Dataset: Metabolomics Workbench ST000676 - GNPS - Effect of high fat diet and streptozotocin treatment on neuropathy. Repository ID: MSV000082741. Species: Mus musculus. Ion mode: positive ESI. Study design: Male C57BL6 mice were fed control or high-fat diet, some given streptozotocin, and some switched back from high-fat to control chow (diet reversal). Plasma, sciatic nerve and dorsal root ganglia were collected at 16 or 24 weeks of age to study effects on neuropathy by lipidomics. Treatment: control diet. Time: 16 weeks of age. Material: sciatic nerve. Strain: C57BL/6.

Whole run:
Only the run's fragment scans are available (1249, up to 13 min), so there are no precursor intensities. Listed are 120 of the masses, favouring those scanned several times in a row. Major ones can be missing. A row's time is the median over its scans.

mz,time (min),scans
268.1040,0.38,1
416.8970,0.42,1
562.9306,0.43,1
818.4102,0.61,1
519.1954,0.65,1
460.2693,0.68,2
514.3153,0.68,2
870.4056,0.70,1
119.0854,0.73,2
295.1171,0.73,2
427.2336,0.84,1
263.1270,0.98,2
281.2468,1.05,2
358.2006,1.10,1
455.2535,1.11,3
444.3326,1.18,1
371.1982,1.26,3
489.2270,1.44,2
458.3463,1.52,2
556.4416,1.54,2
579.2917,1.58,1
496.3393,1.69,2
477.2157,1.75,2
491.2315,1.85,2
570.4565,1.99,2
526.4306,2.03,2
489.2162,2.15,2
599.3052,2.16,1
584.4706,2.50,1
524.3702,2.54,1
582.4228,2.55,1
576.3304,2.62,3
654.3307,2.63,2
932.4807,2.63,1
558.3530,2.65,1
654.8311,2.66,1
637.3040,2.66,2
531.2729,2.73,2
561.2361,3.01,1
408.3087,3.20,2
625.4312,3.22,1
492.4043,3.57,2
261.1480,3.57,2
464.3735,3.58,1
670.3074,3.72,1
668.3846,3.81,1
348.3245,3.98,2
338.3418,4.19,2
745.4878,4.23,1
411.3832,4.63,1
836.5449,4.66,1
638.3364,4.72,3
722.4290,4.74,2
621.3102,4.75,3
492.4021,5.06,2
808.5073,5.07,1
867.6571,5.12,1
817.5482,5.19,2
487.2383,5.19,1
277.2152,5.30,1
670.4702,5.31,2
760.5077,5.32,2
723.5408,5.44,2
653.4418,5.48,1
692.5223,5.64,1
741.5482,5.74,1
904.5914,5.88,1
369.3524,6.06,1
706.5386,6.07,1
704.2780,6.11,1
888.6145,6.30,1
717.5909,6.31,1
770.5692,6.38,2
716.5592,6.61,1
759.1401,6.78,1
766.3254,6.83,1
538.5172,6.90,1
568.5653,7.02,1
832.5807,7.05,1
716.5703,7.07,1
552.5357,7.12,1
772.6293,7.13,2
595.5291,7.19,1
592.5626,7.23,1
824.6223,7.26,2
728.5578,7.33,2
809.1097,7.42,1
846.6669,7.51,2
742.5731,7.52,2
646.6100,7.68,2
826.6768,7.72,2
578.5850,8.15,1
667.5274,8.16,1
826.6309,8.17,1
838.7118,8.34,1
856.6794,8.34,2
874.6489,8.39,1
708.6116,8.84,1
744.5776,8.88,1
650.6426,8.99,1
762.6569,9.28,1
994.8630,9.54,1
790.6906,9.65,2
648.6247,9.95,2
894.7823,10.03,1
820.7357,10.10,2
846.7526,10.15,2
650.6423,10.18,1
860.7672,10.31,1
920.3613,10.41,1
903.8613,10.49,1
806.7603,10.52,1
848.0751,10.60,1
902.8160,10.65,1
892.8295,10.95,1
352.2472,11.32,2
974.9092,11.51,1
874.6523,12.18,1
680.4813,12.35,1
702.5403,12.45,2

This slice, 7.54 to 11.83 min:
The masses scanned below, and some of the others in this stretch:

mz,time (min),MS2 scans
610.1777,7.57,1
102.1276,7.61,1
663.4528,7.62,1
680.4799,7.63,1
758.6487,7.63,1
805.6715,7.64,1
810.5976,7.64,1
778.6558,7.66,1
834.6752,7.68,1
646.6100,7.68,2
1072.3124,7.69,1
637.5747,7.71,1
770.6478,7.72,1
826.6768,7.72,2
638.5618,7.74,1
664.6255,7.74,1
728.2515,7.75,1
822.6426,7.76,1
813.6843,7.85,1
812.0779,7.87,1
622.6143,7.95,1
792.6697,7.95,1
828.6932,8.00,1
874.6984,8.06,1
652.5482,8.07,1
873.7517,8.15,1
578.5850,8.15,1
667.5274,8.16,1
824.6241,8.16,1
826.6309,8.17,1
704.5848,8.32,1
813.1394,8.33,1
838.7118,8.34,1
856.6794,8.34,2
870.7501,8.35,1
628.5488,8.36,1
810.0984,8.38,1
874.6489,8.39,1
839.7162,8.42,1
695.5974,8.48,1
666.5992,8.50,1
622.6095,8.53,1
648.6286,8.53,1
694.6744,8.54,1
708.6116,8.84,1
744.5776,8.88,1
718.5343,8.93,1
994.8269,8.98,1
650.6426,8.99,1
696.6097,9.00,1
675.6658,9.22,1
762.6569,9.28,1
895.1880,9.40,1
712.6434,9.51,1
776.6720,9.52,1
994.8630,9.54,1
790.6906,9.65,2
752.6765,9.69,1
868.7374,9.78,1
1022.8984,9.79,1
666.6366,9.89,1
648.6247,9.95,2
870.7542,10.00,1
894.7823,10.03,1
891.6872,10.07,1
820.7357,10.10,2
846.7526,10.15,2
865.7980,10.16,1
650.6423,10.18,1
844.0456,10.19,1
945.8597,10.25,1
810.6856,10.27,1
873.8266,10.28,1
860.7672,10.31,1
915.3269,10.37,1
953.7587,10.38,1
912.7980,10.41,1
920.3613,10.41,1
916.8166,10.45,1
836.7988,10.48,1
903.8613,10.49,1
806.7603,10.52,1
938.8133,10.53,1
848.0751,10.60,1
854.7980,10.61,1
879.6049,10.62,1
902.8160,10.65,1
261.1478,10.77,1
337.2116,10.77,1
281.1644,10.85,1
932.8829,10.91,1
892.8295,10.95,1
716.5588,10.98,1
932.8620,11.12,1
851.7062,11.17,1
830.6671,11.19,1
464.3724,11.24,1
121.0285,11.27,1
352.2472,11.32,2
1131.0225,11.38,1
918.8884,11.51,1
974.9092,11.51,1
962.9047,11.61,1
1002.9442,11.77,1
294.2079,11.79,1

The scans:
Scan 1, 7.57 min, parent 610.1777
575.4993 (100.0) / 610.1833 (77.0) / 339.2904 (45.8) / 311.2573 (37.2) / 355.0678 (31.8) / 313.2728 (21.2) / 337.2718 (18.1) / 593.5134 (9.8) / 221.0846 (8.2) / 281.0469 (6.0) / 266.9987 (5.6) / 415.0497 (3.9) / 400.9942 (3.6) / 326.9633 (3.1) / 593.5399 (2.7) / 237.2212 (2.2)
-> Reads as siloxane background ion. A better scan would help confirm this. (p = 0.83)

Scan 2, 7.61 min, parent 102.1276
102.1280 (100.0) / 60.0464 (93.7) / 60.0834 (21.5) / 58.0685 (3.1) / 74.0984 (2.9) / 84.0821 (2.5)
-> Best ion formula, uncertain: C6H16N+.

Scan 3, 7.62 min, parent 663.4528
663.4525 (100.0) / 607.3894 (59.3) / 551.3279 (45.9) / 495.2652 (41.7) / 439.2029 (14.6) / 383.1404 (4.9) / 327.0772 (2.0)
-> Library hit: Tris(2,4-di-tert-butylphenyl)phosphate; C42H63O4P; [M+H]+; CC(C)(C)c1ccc(OP(=O)(Oc2ccc(C(C)(C)C)cc2C(C)(C)C)Oc2ccc(C(C)(C)C)cc2C(C)(C)C)c(C(C)(C)C)c1.
Assigned peaks: 383.1404 C22H24O4P+ | 439.2029 C26H32O4P+ | 495.2652 C30H40O4P+ | 551.3279 C34H48O4P+ | 607.3894 C38H56O4P+ (C4H8 lost) | 663.4525 C42H64O4P+ precursor

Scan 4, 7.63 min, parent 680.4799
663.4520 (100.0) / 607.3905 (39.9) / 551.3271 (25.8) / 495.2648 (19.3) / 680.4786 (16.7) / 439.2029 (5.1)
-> Comes out with scan 3, and the two masses fit one molecule, C42H63O4P, as [M+H]+ there and [M+NH4]+ here. Tentatively Tris(2,4-di-tert-butylphenyl)phosphate, CC(C)(C)c1ccc(OP(=O)(Oc2ccc(C(C)(C)C)cc2C(C)(C)C)Oc2ccc(C(C)(C)C)cc2C(C)(C)C)c(C(C)(C)C)c1 (C42H63O4P, [M+NH4]+). (p = 0.61). Likely class: Organic phosphoric acids and derivatives.
Chance of each structure for C42H63O4P [M+NH4]+: Tris(2,4-di-tert-butylphenyl)phosphate, CC(C)(C)c1ccc(OP(=O)(Oc2ccc(C(C)(C)C)cc2C(C)(C)C)Oc2ccc(C(C)(C)C)cc2C(C)(C)C)c(C(C)(C)C)c1: 0.61 | tris(3,5-ditert-butylphenyl) phosphate, CC(C)(C)c1cc(OP(=O)(Oc2cc(C(C)(C)C)cc(C(C)(C)C)c2)Oc2cc(C(C)(C)C)cc(C(C)(C)C)c2)cc(C(C)(C)C)c1: 0.04 | none of these: 0.35
Assigned peaks: 439.2029 C26H32O4P+ | 495.2648 C30H40O4P+ | 551.3271 C34H48O4P+ | 607.3905 C38H56O4P+ (C4H11N lost) | 663.4520 C42H64O4P+ (NH3 lost) | 680.4786 C42H67NO4P+ precursor

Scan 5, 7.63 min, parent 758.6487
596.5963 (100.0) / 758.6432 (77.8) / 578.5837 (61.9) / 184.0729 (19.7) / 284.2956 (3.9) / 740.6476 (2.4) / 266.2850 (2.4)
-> Probably HexCer 38:0;O2, C44H87NO8, as [M+H]+. (p = 0.85).
Assigned peaks: 578.5837 C38H76NO2+ | 596.5963 C38H78NO3+ | 758.6432 C44H88NO8+ precursor

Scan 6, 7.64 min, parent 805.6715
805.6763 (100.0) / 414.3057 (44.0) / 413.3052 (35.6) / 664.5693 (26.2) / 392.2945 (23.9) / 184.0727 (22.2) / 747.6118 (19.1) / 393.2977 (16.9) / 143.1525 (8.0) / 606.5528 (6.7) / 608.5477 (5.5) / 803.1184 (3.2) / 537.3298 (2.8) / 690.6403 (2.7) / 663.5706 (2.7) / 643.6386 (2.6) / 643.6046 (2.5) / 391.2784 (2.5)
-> Probably SM 40:0;O3, C45H93N2O7P, as [M+H]+. A better scan would help confirm this. (p = 0.70).
Assigned peaks: 184.0727 C5H15NO4P+ | 663.5706 C38H80O6P+ | 690.6403 C44H84NO4+ | 805.6763 C45H94N2O7P+ precursor

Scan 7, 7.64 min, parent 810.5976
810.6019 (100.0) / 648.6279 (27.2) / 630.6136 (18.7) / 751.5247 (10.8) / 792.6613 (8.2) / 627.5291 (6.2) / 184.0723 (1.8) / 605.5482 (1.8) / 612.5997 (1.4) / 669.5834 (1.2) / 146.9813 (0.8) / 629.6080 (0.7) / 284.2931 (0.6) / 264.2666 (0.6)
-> A weak lead: PC 38:4, C46H84NO8P, [M+H]+. The call may need more than this one scan. (p = 0.61).
Assigned peaks: 184.0723 C5H15NO4P+ | 605.5482 C39H73O4+ | 648.6279 C42H82NO3+ | 669.5834 C44H77O4+ | 751.5247 C43H76O8P+ (C3H9N lost) | 810.6019 C46H85NO8P+ precursor

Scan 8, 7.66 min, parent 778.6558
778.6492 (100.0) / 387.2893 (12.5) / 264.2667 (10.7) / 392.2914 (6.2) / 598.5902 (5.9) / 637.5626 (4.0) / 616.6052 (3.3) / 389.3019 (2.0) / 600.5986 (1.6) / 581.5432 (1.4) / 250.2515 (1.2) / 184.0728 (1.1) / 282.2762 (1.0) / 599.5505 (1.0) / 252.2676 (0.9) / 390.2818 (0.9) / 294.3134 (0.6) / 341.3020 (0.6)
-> Probably HexCer 41:2;O2, C47H89NO8, as [M+H-H2O]+. A better scan would help confirm this. (p = 0.75).
Assigned peaks: 250.2515 C17H32N+ | 252.2676 C17H34N+ | 264.2667 C18H34N+ | 294.3134 C20H40N+ | 341.3020 C21H41O3+ | 387.2893 C25H39O3+ | 389.3019 C25H41O3+ | 390.2818 C20H40NO6+ | 598.5902 C41H76NO+ | 599.5505 C44H71+ | 616.6052 C41H78NO2+ | 778.6492 C47H88NO7+ precursor

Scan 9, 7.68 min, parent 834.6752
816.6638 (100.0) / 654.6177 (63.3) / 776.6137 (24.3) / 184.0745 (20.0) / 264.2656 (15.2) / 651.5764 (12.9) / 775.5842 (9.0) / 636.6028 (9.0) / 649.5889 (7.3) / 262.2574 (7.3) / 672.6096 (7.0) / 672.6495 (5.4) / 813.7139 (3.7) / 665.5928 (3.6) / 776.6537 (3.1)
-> The ion is C50H92NO8+. (p = 0.98).
Assigned peaks: 654.6177 C44H80NO2+ | 672.6495 C41H86NO5+ | 776.6137 C47H84O8+•

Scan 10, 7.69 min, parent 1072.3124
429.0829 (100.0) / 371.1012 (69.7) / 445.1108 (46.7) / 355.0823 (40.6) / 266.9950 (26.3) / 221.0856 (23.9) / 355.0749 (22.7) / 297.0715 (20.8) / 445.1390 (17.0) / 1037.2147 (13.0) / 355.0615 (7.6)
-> Reads as siloxane background ion. A better scan would help confirm this. (p = 0.93)

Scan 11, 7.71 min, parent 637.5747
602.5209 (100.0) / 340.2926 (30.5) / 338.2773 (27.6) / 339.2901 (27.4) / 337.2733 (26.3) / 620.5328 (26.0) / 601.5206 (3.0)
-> The ion is C40H77O5+. A better scan would help confirm this.

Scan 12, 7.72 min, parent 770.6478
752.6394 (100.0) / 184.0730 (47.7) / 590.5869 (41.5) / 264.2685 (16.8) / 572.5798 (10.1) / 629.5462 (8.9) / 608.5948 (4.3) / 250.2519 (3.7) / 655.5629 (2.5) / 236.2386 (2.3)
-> Neutral losses: H2O to 752.6394, C6H12O6 to 590.5869. No formula scored well. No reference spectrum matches.

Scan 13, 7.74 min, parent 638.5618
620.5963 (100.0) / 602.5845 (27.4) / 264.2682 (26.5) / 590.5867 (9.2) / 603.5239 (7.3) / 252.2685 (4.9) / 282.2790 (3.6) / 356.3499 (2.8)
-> The ion is C39H74NO5+. What was isolated is the M+2 isotope of that ion.

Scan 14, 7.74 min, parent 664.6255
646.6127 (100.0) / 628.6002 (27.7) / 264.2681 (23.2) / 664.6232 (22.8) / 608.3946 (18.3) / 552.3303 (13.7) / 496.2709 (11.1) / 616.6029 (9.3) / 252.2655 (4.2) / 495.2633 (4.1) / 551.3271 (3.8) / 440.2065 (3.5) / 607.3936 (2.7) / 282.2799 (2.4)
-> C42H82NO4+; most likely C42H81NO4 as [M+H]+. No structure assigned. A better scan would help confirm this. (p = 0.72).
Assigned peaks: 264.2681 C18H34N+ | 616.6029 C41H78NO2+ (CH4O2 lost) | 628.6002 C42H78NO2+ (2 H2O lost) | 646.6127 C42H80NO3+ (H2O lost) | 664.6232 C42H82NO4+ precursor

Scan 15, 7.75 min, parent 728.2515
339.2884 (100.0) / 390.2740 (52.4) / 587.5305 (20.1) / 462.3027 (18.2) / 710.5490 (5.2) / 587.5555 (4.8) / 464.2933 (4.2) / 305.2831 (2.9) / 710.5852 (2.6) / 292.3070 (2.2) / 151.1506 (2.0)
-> Formula candidates: C36H42NO15+ 0.13. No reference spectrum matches.

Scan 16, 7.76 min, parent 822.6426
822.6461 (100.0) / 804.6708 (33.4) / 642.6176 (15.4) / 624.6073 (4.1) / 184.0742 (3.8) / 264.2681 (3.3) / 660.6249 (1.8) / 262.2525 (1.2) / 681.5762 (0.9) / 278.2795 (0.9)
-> The ion is C46H89NNaO9+. This ion alone may not settle the call.

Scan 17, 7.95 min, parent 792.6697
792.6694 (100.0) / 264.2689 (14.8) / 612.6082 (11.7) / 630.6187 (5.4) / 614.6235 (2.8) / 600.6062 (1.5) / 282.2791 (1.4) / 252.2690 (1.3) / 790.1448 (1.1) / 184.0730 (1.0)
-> A weak lead: HexCer 42:2;O2, C48H91NO8, [M+H-H2O]+. (p = 0.60).
Assigned peaks: 252.2690 C17H34N+ | 264.2689 C18H34N+ | 282.2791 C18H36NO+ | 600.6062 C41H78NO+ | 612.6082 C42H78NO+ | 614.6235 C42H80NO+ | 630.6187 C42H80NO2+ | 792.6694 C48H90NO7+ precursor

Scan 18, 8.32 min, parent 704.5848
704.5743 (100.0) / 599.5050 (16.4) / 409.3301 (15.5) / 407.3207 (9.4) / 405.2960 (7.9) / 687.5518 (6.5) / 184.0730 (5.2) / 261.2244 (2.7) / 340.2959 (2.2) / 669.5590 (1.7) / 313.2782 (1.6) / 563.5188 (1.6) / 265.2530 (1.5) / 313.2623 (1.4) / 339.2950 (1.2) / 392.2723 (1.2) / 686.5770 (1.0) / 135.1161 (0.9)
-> No formula scored well. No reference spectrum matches. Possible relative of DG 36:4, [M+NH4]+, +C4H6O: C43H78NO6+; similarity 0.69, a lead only.

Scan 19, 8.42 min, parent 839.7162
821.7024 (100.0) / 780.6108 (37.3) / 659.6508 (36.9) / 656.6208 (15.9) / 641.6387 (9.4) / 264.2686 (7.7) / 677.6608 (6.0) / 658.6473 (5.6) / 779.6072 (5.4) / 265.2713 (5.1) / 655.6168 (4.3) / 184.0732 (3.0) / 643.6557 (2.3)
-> Neutral losses: H2O to 821.7024, C6H12O6 to 659.6508. No formula scored well. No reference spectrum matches.

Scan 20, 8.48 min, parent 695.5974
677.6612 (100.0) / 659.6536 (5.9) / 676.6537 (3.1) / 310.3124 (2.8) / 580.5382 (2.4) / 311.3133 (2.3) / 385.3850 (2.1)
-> Reads as inorganic or metal-containing ion. (p = 0.80)

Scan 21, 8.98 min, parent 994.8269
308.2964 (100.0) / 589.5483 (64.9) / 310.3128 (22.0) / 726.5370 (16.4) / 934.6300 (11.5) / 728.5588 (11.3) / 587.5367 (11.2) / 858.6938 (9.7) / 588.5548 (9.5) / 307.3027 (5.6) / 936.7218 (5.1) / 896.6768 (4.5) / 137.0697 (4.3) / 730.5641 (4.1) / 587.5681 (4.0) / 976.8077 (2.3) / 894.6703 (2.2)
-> C59H113NO8P+; most likely C59H112NO8P as [M+H]+. No structure assigned. (p = 0.83).
Assigned peaks: 308.2964 C20H38NO+ | 587.5367 C39H71O3+ | 588.5548 C35H74NO5+ | 726.5370 C41H77NO7P+ | 728.5588 C41H79NO7P+ | 858.6938 C49H97NO8P+

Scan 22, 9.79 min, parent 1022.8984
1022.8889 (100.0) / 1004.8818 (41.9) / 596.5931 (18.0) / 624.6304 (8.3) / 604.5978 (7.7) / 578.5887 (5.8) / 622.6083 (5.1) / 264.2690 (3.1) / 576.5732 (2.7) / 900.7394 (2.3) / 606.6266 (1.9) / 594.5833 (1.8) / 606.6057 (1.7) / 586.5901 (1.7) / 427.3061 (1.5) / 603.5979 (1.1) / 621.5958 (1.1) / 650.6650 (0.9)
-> A weak lead: HexCer 56:2;O3, C62H119NO9, [M+H]+. (p = 0.53).
Assigned peaks: 264.2690 C18H34N+ | 576.5732 C38H74NO2+ | 578.5887 C38H76NO2+ | 586.5901 C40H76NO+ | 594.5833 C38H76NO3+ | 596.5931 C38H78NO3+ | 604.5978 C40H78NO2+ | 622.6083 C40H80NO3+ | 624.6304 C40H82NO3+ | 1004.8818 C62H118NO8+ (H2O lost) | 1022.8889 C62H120NO9+ precursor

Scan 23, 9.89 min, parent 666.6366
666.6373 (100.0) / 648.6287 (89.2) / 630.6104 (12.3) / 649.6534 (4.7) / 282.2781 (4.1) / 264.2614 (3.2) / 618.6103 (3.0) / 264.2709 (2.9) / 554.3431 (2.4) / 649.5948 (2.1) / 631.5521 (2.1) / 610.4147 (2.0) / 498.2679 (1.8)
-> Neutral losses: H2O to 648.6287. Formula candidates: C42H84NO4+ 0.89. If right, neutral C42H83NO4, [M+H]+. Assuming C42H84NO4+: peaks explained: 648.6287 C42H82NO3+, 282.2781 C18H36NO+. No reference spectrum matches.

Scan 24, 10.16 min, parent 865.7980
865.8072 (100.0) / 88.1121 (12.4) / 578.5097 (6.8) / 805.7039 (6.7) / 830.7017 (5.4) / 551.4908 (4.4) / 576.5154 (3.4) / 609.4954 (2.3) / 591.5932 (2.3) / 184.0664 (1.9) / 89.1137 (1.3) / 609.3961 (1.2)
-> Best ion formula, uncertain: C54H106NO6+. What was isolated is the M+1 isotope of that ion. (p = 0.62)

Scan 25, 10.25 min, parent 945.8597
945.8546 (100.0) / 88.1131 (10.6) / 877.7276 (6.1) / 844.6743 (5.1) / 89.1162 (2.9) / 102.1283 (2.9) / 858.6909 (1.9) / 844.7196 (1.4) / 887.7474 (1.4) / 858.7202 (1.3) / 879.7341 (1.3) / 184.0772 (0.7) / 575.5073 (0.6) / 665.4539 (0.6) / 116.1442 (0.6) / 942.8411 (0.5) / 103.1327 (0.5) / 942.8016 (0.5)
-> By mass alone: 116.1442 C7H18N+, 102.1283 C6H16N+, 88.1131 C5H14N+. No formula scored well. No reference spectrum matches.

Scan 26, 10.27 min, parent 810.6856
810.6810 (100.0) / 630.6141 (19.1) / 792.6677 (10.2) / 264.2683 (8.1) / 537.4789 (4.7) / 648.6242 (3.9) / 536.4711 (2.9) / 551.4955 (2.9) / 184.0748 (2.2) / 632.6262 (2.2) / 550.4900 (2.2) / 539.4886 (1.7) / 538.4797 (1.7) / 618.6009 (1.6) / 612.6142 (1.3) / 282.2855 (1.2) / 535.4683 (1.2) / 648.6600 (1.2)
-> C48H92NO8+; most likely C48H91NO8 as [M+H]+. No structure assigned. (p = 0.92).
Assigned peaks: 184.0748 C12H10NO+ | 264.2683 C18H34N+ | 535.4683 C34H63O4+ | 630.6141 C42H80NO2+ | 632.6262 C46H80+• | 648.6242 C42H82NO3+ | 648.6600 C43H86NO2+ | 792.6677 C48H90NO7+ (H2O lost) | 810.6810 C48H92NO8+ precursor

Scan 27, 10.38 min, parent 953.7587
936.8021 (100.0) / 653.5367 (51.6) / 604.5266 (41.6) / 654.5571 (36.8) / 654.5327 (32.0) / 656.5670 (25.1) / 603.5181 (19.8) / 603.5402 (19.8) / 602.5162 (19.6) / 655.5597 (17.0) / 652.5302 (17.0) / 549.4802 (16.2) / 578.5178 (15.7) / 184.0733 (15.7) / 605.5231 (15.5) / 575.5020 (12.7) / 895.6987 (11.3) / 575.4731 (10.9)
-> The ion is C61H102NaO6+. This ion alone may not settle the call.

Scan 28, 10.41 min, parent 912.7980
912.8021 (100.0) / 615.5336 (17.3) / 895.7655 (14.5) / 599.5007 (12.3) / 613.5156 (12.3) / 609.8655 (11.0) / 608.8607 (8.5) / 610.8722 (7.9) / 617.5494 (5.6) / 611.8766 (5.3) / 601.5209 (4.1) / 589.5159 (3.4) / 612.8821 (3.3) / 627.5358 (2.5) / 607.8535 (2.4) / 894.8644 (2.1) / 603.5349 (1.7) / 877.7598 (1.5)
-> The ion is C58H106NO6+. (p = 0.99). Likely class: Glycerolipids.
Assigned peaks: 589.5159 C38H69O4+ | 599.5007 C39H67O4+ | 601.5209 C39H69O4+ | 603.5349 C39H71O4+ | 613.5156 C40H69O4+ | 615.5336 C40H71O4+ | 617.5494 C40H73O4+ | 627.5358 C41H71O4+ | 877.7598 C58H101O5+ (H2O + NH3 lost) | 912.8021 C58H106NO6+ precursor

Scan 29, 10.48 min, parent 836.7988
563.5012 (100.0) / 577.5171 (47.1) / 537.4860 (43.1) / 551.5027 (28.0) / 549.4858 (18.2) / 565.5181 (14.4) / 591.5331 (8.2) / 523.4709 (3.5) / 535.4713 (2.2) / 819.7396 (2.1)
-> Best ion formula, uncertain: C53H106NO5+.

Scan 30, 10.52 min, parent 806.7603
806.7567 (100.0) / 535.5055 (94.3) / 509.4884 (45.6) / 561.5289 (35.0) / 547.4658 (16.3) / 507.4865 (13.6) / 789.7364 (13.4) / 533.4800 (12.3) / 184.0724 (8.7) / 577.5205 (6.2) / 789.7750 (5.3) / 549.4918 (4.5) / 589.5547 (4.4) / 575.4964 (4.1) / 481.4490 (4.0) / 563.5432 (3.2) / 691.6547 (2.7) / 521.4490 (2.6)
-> Best ion formula, uncertain: C51H100NO5+.
Assigned peaks: 509.4884 C33H65O3+ | 533.4800 C34H63NO3+• | 535.5055 C35H67O3+ | 577.5205 C37H69O4+ | 589.5547 C39H73O3+ | 789.7364 C51H97O5+ (NH3 lost) | 806.7567 C51H100NO5+ precursor

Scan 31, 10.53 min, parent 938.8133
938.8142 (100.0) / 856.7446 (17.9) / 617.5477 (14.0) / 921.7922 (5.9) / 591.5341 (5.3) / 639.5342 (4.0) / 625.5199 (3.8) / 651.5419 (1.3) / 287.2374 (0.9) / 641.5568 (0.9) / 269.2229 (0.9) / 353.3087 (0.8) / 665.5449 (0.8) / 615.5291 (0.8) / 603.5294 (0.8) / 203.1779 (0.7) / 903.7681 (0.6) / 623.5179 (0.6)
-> [M+NH4]+ of TG 57:6, C60H104O6 (rule-based lipid annotation). Only the total of carbons and double bonds is known.
Assigned peaks: 287.2374 C20H31O+ | 591.5341 C38H71O4+ | 603.5294 C39H71O4+ | 617.5477 C40H73O4+ | 625.5199 C41H69O4+ | 639.5342 C42H71O4+ | 665.5449 C44H73O4+ | 856.7446 C55H100O6+• | 921.7922 C60H105O6+ (NH3 lost) | 938.8142 C60H108NO6+ precursor

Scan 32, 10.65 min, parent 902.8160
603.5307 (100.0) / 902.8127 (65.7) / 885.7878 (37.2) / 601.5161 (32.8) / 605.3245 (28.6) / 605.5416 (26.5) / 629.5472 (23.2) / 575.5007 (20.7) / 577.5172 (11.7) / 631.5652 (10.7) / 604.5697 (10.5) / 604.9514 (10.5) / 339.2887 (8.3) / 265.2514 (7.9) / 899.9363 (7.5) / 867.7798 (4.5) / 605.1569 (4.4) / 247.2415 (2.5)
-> The ion is C57H108NO6+. (p = 1.00). Likely class: Glycerolipids.
Assigned peaks: 265.2514 C18H33O+ | 339.2887 C21H39O3+ | 575.5007 C37H67O4+ | 577.5172 C37H69O4+ | 601.5161 C39H69O4+ | 603.5307 C39H71O4+ | 604.5697 C39H74NO3+ | 605.5416 C38H71NO4+• | 629.5472 C41H73O4+ | 631.5652 C41H75O4+ | 867.7798 C57H103O5+ (H2O + NH3 lost) | 885.7878 C57H105O6+ (NH3 lost) | 902.8127 C57H108NO6+ precursor

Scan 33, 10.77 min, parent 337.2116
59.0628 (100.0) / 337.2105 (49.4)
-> Best ion formula, uncertain: C18H29N2O4+. Some main peaks are unassigned, so the spectrum may be mixed.

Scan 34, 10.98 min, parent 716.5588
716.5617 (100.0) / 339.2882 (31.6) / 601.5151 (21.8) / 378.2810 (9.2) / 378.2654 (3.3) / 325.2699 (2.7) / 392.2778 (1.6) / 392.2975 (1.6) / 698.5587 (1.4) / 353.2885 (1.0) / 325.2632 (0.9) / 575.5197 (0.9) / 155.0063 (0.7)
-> The ion is C40H79NO7P+. (p = 0.99).
Assigned peaks: 339.2882 C21H39O3+ | 378.2654 C22H36NO4+ | 378.2810 C26H36NO+ | 392.2778 C23H38NO4+ | 601.5151 C39H69O4+ | 716.5617 C40H79NO7P+ precursor

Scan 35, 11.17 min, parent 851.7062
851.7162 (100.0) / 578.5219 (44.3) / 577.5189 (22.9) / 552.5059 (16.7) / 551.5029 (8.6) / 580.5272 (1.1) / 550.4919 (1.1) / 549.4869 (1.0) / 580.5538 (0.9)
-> Best ion formula, uncertain: C53H96NaO6+.

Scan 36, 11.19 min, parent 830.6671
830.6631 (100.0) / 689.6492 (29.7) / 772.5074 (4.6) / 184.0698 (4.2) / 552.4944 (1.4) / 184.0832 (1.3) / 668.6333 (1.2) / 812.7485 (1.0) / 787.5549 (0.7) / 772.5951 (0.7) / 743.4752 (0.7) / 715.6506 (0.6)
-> Formula only (level 4): ion C47H93NO8P+; adduct uncertain.
Assigned peaks: 552.4944 C34H66NO4+ | 668.6333 C45H82NO2+ | 830.6631 C47H93NO8P+ precursor

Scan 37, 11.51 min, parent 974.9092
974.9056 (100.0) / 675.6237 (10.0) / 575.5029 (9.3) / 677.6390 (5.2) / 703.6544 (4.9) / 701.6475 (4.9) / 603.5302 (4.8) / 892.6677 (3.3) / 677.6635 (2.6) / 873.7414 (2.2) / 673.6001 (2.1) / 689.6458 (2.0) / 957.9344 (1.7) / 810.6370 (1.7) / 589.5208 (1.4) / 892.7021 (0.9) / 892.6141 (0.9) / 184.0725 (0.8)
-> The ion is C62H120NO6+. (p = 1.00).
Assigned peaks: 575.5029 C37H67O4+ | 589.5208 C38H69O4+ | 603.5302 C39H71O4+ | 673.6001 C43H79NO4+• | 675.6237 C44H83O4+ | 677.6390 C44H85O4+ | 689.6458 C45H85O4+ | 701.6475 C46H85O4+ | 703.6544 C46H87O4+ | 974.9056 C62H120NO6+ precursor

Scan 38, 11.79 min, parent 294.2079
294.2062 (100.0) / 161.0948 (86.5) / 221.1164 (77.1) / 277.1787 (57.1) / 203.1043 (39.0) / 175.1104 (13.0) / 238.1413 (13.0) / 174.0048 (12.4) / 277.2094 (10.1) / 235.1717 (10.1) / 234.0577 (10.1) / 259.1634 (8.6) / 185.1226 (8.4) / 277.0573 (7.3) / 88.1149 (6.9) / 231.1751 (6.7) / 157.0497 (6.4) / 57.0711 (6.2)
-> Formula candidates: C17H28NO3+ 0.71. Assuming C17H28NO3+: fragment formulas: 277.1787 C17H25O3+, 231.1751 C16H23O+, 221.1164 C13H17O3+, 175.1104 C12H15O+, 161.0948 C11H13O+. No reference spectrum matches.

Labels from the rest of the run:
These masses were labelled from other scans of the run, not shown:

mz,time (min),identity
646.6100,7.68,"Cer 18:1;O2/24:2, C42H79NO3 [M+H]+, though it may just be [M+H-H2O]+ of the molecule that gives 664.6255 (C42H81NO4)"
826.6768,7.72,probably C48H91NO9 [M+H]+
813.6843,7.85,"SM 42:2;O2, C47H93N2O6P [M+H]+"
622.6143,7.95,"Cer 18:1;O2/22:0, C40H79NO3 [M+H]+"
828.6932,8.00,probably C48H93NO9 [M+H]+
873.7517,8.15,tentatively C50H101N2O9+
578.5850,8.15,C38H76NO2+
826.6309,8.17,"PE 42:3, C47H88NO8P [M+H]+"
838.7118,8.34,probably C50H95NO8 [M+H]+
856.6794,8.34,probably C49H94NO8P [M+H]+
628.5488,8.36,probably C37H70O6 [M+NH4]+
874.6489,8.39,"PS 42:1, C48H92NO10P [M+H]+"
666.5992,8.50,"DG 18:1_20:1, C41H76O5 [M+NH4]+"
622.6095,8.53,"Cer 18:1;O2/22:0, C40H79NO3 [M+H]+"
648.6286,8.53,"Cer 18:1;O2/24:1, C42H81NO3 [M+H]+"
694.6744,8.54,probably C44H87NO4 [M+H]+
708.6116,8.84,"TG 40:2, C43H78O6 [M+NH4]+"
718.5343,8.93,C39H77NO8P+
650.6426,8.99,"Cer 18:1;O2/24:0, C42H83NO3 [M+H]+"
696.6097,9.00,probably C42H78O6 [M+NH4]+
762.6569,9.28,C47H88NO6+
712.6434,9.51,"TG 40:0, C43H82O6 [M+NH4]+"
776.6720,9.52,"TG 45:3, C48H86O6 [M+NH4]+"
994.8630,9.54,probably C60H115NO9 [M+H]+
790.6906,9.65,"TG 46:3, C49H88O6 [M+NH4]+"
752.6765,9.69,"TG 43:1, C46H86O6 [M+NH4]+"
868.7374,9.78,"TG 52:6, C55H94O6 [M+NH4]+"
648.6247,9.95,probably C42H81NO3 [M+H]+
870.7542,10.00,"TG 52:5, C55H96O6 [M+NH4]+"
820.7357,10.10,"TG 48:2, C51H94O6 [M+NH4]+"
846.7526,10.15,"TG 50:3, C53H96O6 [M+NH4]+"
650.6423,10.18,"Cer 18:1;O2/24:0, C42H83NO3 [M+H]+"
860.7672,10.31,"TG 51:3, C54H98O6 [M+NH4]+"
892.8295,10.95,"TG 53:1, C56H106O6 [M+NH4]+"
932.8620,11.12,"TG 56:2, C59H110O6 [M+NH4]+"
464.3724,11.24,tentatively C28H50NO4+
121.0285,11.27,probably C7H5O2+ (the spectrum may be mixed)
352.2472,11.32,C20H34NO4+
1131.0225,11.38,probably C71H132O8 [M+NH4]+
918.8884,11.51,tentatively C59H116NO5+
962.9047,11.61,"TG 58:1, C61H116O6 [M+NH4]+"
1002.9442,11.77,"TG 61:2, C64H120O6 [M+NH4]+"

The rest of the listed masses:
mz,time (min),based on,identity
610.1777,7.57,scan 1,probably a siloxane background ion
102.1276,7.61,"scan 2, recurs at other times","tentatively C6H16N+ (perhaps background, or a peak's tail)"
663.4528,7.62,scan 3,"putatively Tris(2,4-di-tert-butylphenyl)phosphate, C42H63O4P [M+H]+, usually a lab contaminant"
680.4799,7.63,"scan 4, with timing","probably [M+NH4]+ of the molecule that gives 663.4528 (putatively Tris(2,4-di-tert-butylphenyl)phosphate), usually a lab contaminant"
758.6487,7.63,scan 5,"likely HexCer 38:0;O2, C44H87NO8 [M+H]+"
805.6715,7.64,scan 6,"likely SM 40:0;O3, C45H93N2O7P [M+H]+"
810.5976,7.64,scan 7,"tentatively PC 38:4, C46H84NO8P [M+H]+"
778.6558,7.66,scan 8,"likely HexCer 41:2;O2, C47H89NO8 [M+H-H2O]+"
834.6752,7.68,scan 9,C50H92NO8+
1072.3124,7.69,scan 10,probably a siloxane background ion
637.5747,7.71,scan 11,probably C40H77O5+
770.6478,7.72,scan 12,no label
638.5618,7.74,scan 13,perhaps an isotope peak of C39H74NO5+
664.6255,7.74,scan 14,probably C42H81NO4 [M+H]+
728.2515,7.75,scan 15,no label
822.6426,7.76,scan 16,probably C46H89NNaO9+
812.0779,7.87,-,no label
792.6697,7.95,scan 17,"tentatively HexCer 42:2;O2, C48H91NO8 [M+H-H2O]+"
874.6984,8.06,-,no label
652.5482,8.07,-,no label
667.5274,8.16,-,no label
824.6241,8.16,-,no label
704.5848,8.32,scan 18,no label
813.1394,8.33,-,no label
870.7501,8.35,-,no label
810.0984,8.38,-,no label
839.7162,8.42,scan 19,no label
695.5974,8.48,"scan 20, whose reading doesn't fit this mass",no label
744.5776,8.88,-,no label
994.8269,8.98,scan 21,probably C59H112NO8P [M+H]+
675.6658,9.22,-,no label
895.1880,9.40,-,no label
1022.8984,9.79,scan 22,"tentatively HexCer 56:2;O3, C62H119NO9 [M+H]+"
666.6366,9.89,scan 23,no label
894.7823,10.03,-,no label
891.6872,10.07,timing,probably [M+K]+ of the molecule that gives 870.7542 (TG 52:5)
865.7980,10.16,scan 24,perhaps an isotope peak of C54H106NO6+
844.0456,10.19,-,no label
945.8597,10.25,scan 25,no label
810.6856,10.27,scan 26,probably C48H91NO8 [M+H]+
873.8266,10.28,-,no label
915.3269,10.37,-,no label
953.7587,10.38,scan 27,probably C61H102NaO6+
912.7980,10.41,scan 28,C58H106NO6+
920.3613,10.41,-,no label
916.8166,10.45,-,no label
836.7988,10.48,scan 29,tentatively C53H106NO5+
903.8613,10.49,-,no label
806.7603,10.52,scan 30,tentatively C51H100NO5+
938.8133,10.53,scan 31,"TG 57:6, C60H104O6 [M+NH4]+"
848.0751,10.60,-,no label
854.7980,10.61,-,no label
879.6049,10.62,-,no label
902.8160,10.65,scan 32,C57H108NO6+
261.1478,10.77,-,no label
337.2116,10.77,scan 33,tentatively C18H29N2O4+ (the spectrum may be mixed)
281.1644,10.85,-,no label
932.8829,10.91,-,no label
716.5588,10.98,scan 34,C40H79NO7P+
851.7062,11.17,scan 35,tentatively C53H96NaO6+
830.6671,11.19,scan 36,C47H93NO8P+
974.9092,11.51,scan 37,C62H120NO6+
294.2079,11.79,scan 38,no label

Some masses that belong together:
- At 7.62 min, 2 masses probably come from one molecule, putatively Tris(2,4-di-tert-butylphenyl)phosphate (C42H63O4P), usually a lab contaminant: 663.4528 [M+H]+ and 680.4799 [M+NH4]+.
- At 10.00 min, 2 masses probably come from one molecule, TG 52:5 (C55H96O6): 870.7542 [M+NH4]+ and 891.6872 [M+K]+.